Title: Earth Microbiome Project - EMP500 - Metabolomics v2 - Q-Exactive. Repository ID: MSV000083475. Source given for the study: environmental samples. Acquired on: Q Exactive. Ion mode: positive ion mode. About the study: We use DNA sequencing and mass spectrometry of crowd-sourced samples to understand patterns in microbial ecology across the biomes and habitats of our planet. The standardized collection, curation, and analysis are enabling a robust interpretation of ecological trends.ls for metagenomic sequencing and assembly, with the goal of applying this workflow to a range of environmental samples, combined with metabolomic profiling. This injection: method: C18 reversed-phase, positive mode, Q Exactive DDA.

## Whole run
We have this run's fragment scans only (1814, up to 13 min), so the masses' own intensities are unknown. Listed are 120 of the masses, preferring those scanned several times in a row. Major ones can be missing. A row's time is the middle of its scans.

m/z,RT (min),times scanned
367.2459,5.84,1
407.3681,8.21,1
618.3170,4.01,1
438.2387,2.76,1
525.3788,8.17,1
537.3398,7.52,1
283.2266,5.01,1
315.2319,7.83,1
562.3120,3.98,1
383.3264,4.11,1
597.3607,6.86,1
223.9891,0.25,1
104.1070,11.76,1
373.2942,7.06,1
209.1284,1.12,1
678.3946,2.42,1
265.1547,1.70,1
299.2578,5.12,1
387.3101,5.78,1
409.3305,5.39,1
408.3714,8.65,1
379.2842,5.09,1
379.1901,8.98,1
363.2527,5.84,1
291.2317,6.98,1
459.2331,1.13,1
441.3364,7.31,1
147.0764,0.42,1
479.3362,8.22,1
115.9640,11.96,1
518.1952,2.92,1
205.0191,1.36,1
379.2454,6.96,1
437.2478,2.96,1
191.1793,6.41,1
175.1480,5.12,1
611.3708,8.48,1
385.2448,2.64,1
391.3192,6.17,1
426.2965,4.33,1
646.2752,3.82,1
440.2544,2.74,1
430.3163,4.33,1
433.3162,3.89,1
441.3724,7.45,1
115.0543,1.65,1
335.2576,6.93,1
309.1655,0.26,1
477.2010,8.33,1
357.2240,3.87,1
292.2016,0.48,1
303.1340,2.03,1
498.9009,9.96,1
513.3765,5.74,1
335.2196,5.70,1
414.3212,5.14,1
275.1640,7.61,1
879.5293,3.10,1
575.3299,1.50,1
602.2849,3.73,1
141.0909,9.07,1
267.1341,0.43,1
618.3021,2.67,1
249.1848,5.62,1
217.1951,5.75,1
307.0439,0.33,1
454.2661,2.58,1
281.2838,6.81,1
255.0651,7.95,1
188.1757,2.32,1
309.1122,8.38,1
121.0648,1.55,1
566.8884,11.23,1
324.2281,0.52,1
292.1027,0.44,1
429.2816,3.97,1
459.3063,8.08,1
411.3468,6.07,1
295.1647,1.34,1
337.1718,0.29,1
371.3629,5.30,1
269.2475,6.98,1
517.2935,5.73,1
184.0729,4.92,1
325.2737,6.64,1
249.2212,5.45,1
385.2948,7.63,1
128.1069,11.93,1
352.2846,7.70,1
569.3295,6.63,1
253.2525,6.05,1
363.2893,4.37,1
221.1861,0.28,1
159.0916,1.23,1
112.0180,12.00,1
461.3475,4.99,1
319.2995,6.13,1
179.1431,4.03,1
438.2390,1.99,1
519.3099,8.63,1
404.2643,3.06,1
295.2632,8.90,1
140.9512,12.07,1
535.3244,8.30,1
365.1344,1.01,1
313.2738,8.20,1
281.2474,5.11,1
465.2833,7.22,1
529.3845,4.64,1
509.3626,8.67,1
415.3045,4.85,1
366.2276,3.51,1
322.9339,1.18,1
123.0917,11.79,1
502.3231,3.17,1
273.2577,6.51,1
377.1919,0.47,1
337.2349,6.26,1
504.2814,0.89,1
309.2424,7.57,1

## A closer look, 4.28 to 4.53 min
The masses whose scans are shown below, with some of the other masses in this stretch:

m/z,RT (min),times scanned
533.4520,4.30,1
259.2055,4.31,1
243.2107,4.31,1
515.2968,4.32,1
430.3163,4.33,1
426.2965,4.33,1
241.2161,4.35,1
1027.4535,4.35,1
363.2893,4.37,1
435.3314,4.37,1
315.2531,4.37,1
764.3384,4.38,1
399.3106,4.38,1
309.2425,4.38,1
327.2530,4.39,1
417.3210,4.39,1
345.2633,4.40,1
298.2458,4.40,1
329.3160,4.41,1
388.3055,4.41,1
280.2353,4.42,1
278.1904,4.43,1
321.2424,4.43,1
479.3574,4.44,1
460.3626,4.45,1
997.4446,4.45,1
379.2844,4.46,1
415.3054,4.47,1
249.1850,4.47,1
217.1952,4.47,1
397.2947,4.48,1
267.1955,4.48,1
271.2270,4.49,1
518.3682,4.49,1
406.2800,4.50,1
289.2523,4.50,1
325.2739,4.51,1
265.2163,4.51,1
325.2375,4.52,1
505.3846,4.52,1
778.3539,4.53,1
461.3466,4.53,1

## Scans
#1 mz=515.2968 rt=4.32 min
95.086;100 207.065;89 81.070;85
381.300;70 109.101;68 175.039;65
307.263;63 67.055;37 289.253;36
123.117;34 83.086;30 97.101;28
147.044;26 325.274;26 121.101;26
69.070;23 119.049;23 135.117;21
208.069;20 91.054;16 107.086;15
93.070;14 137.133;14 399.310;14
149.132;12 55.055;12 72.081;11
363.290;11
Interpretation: Low-mass fragments fit 123.117 C9H15+, 109.101 C8H13+, 95.086 C7H11+, 81.070 C6H9+, 67.055 C5H7+. Formula: undetermined. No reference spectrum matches.

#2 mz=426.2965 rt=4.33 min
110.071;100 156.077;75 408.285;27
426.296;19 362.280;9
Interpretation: Likely formula C22H39N3O5 ([M+H]+, ion C22H40N3O5+). (p = 0.84).
Candidates for C22H39N3O5 [M+H]+, with the chance of each: O=C(CCCCCCCCC(O)CCCCCCO)NC(Cc1cnc[nH]1)C(=O)O (in silico) 0.11; O=C(CC(O)CCCCCCCCCCCCCO)NC(Cc1c[nH]cn1)C(=O)O (in silico) 0.06; other 0.83

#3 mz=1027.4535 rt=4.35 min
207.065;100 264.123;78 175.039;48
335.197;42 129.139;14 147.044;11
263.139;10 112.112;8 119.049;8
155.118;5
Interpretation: Low-mass fragments fit 129.139 C7H17N2+, 112.112 C7H14N+. Formula: undetermined. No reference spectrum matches.

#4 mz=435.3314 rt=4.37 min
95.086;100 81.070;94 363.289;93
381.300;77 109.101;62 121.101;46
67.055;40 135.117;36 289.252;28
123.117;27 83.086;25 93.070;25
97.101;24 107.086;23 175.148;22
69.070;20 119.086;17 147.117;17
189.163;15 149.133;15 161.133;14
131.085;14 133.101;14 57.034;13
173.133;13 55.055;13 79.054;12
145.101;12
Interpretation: Neutral losses: 3 H2O to 381.300. Low-mass fragments fit 123.117 C9H15+, 109.101 C8H13+, 95.086 C7H11+, 81.070 C6H9+, 67.055 C5H7+. Candidate ion formulas, none certain: C23H47O7+ 0.84. If right, neutral C23H46O7, [M+H]+. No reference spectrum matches.

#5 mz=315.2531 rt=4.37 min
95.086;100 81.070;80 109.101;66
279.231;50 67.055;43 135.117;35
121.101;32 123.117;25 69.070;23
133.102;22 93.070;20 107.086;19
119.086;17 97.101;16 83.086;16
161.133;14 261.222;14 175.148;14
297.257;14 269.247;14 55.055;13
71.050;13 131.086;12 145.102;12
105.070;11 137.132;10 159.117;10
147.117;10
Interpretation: Neutral losses: 2 H2O to 279.231, CH2O2 to 269.247, 3 H2O to 261.222. Tentatively the lipid FA 18:1;O2 (C18H34O4, [M+H]+). (p = 0.53)

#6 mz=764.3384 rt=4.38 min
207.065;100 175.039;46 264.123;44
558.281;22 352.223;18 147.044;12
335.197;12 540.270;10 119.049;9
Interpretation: Likely formula C40H49N3O12 ([M+H]+, ion C40H50N3O12+). (p = 0.95).
Candidates for C40H49N3O12 [M+H]+, with the chance of each: COc1cc(C=CC(=O)NCCCCN(CCCNC(=O)C=Cc2cc(OC)c(O)c(OC)c2)C(=O)C=Cc2cc(OC)c(O)c(OC)c2)cc(OC)c1O (in silico) 0.19; other 0.81

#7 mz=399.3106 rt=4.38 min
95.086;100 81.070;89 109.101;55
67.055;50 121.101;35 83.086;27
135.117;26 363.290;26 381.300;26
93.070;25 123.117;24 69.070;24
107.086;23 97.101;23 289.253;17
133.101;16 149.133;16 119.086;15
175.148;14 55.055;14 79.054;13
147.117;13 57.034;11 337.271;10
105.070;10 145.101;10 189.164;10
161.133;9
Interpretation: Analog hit: MG 18:2 | [M+H]+ | delta +44.0262 | +C2H4O. So [M+H]+ of C23H42O5. The scaffold is a hypothesis.

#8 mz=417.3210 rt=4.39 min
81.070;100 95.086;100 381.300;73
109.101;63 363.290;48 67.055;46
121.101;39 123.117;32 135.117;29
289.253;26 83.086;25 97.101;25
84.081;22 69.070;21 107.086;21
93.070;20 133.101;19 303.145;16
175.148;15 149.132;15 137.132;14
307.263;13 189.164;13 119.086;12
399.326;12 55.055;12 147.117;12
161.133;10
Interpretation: Neutral losses: 2 H2O to 381.300, 3 H2O to 363.290. Low-mass fragments fit 123.117 C9H15+, 109.101 C8H13+, 95.086 C7H11+, 81.070 C6H9+, 67.055 C5H7+. Formula: undetermined. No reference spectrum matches.

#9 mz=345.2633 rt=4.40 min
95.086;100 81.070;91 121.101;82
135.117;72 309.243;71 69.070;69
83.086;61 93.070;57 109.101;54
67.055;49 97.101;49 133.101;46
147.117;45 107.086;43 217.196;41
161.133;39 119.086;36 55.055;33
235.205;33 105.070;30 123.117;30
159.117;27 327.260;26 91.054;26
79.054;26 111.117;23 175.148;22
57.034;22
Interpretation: Neutral losses: 2 H2O to 309.243. Tentatively the lipid MG 16:1;O (C19H36O5, [M+H]+). (p = 0.64)

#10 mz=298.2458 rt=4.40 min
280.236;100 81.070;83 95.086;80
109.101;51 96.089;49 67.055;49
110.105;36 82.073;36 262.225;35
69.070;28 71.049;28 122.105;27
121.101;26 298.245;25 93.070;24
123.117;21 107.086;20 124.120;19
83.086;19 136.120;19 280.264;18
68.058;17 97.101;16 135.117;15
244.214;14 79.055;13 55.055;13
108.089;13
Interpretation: Neutral losses: H2O to 280.236, 2 H2O to 262.225, 3 H2O to 244.214. The ion is C18H33O3+. What was isolated is the M+1 isotope of that ion. (p = 0.96)

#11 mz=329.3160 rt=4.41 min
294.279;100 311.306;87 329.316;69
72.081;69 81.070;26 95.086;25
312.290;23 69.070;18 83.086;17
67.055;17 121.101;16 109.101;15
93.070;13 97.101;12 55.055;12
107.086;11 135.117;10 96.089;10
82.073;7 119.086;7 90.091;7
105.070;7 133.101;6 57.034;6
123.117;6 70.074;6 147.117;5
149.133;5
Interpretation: Likely formula C19H40N2O2 ([M+H]+, ion C19H41N2O2+). (p = 0.85) Likely class: Fatty Acyls.

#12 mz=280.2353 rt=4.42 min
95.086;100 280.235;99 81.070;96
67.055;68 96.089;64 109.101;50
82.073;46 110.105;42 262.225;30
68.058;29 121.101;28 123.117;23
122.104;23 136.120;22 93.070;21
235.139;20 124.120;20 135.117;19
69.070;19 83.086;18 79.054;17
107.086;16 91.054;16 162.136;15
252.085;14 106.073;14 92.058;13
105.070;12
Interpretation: Neutral losses: H2O to 262.225. The ion is C18H31O2+. What was isolated is the M+1 isotope of that ion. (p = 0.98)

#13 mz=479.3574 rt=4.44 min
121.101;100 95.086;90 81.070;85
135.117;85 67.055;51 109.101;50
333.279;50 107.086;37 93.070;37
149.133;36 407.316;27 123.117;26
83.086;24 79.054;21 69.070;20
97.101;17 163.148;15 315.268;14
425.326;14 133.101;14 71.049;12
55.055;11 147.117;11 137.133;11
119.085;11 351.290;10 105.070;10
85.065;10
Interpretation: Neutral losses: 3 H2O to 425.326. Tentative composition C25H51O8+. Another ion of the same compound would help confirm this. (p = 0.78)

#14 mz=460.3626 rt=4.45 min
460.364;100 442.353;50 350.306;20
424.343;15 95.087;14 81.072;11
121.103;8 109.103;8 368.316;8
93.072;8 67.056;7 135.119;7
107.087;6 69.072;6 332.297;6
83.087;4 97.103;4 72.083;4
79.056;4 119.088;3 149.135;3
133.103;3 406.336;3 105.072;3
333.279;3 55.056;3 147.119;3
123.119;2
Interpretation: Neutral losses: H2O to 442.353. Tentative composition C25H50NO6+. (p = 0.80)

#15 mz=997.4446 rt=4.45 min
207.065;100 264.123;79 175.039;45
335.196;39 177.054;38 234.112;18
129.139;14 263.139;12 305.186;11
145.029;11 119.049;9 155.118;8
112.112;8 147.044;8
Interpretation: Low-mass fragments fit 155.118 C8H15N2O+, 129.139 C7H17N2+, 119.049 C8H7O+, 112.112 C7H14N+. Formula: undetermined. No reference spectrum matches.

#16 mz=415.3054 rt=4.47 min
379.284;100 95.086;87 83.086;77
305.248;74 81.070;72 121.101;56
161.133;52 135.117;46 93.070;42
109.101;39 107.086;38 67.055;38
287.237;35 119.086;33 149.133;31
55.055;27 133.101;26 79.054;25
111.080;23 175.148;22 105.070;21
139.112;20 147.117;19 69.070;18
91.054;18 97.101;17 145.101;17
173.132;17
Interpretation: Neutral losses: 2 H2O to 379.284. Tentatively the lipid MG 20:2;O2 (C23H42O6, [M+H]+). (p = 0.67)

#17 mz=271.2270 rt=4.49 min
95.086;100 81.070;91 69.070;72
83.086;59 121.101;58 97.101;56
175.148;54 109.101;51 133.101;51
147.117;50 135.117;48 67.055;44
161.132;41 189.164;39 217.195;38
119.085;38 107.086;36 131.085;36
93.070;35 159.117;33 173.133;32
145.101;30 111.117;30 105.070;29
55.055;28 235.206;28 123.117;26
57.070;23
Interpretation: The ion is C16H31O3+. (p = 0.99)

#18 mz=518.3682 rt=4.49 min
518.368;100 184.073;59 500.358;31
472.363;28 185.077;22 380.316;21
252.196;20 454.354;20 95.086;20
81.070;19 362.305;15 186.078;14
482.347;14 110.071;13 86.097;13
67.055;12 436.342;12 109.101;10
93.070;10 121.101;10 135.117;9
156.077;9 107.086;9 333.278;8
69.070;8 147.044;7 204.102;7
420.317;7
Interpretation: Neutral losses: H2O to 500.358, 2 H2O to 482.347, CH2O2 to 472.363. Low-mass fragments fit 110.071 C5H8N3+, 95.086 C7H11+, 86.097 C5H12N+, 81.070 C6H9+, 67.055 C5H7+. Possible markers: 110.071 (histidine immonium). Formula: undetermined. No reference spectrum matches.

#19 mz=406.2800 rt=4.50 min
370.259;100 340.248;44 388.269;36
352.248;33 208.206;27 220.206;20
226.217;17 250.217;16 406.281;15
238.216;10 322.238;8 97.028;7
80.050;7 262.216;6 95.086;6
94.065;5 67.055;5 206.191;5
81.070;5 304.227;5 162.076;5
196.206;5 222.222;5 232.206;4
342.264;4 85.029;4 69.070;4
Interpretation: Likely formula C20H39NO7 ([M+H]+, ion C20H40NO7+). (p = 0.92).
Candidates for C20H39NO7 [M+H]+, with the chance of each: CCCCCCCCCC=CC(O)C(CO)NCC1(O)OCC(O)C(O)C1O (in silico) 0.08; CCCCCCCCCCCC(O)C(C=O)NCC(=O)C(O)C(O)C(O)CO (in silico) 0.03; other 0.89

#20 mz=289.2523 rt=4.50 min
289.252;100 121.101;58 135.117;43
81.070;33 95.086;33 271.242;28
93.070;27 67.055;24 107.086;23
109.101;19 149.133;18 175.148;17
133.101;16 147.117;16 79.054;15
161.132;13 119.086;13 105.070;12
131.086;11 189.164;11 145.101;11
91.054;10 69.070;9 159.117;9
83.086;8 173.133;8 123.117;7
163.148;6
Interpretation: Neutral losses: H2O to 271.242. Likely formula C20H34O2 ([M+H-H2O]+, ion C20H33O+). (p = 0.84)

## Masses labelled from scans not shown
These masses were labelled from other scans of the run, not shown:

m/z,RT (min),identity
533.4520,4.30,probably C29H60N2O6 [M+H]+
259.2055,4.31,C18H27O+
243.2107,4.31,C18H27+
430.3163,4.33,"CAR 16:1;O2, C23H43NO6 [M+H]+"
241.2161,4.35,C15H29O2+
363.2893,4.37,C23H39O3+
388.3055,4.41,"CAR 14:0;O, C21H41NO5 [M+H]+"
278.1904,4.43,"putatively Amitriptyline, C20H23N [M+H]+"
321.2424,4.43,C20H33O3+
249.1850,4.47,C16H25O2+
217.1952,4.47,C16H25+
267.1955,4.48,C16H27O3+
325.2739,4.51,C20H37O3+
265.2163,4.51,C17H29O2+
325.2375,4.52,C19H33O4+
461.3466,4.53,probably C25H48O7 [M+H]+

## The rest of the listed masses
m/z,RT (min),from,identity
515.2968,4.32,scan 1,unlabelled
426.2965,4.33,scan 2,probably C22H39N3O5 [M+H]+
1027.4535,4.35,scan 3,unlabelled
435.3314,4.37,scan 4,unlabelled
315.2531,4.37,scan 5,"tentatively FA 18:1;O2, C18H34O4 [M+H]+"
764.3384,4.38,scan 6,probably C40H49N3O12 [M+H]+
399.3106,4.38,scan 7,"probably C23H42O5 [M+H]+, in a PEG-type series, so probably a contaminant"
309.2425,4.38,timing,probably [M+H-2H2O]+ of the molecule that gives 345.2633 (tentatively MG 16:1;O)
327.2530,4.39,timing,probably [M+H-H2O]+ of the molecule that gives 345.2633 (tentatively MG 16:1;O)
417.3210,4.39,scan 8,unlabelled
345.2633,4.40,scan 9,"tentatively MG 16:1;O, C19H36O5 [M+H]+"
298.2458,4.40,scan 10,perhaps an isotope peak of C18H33O3+
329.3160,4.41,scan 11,probably C19H40N2O2 [M+H]+
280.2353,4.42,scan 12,perhaps an isotope peak of C18H31O2+
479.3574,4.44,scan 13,tentatively C25H51O8+
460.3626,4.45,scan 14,tentatively C25H50NO6+
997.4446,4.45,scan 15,unlabelled
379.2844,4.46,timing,probably [M+H-2H2O]+ of the molecule that gives 415.3054 (tentatively MG 20:2;O2)
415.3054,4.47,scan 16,"tentatively MG 20:2;O2, C23H42O6 [M+H]+"
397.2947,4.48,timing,probably [M+H-H2O]+ of the molecule that gives 415.3054 (tentatively MG 20:2;O2)
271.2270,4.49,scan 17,C16H31O3+
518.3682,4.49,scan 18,unlabelled
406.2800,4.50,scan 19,probably C20H39NO7 [M+H]+
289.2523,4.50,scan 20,probably C20H34O2 [M+H-H2O]+
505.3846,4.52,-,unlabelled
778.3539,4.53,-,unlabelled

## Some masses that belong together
- At 4.40 min, 3 masses probably come from one molecule, tentatively MG 16:1;O (C19H36O5): 345.2633 [M+H]+, 327.2530 [M+H-H2O]+ and 309.2425 [M+H-2H2O]+.
- At 4.47 min, 3 masses probably come from one molecule, tentatively MG 20:2;O2 (C23H42O6): 415.3054 [M+H]+, 397.2947 [M+H-H2O]+ and 379.2844 [M+H-2H2O]+.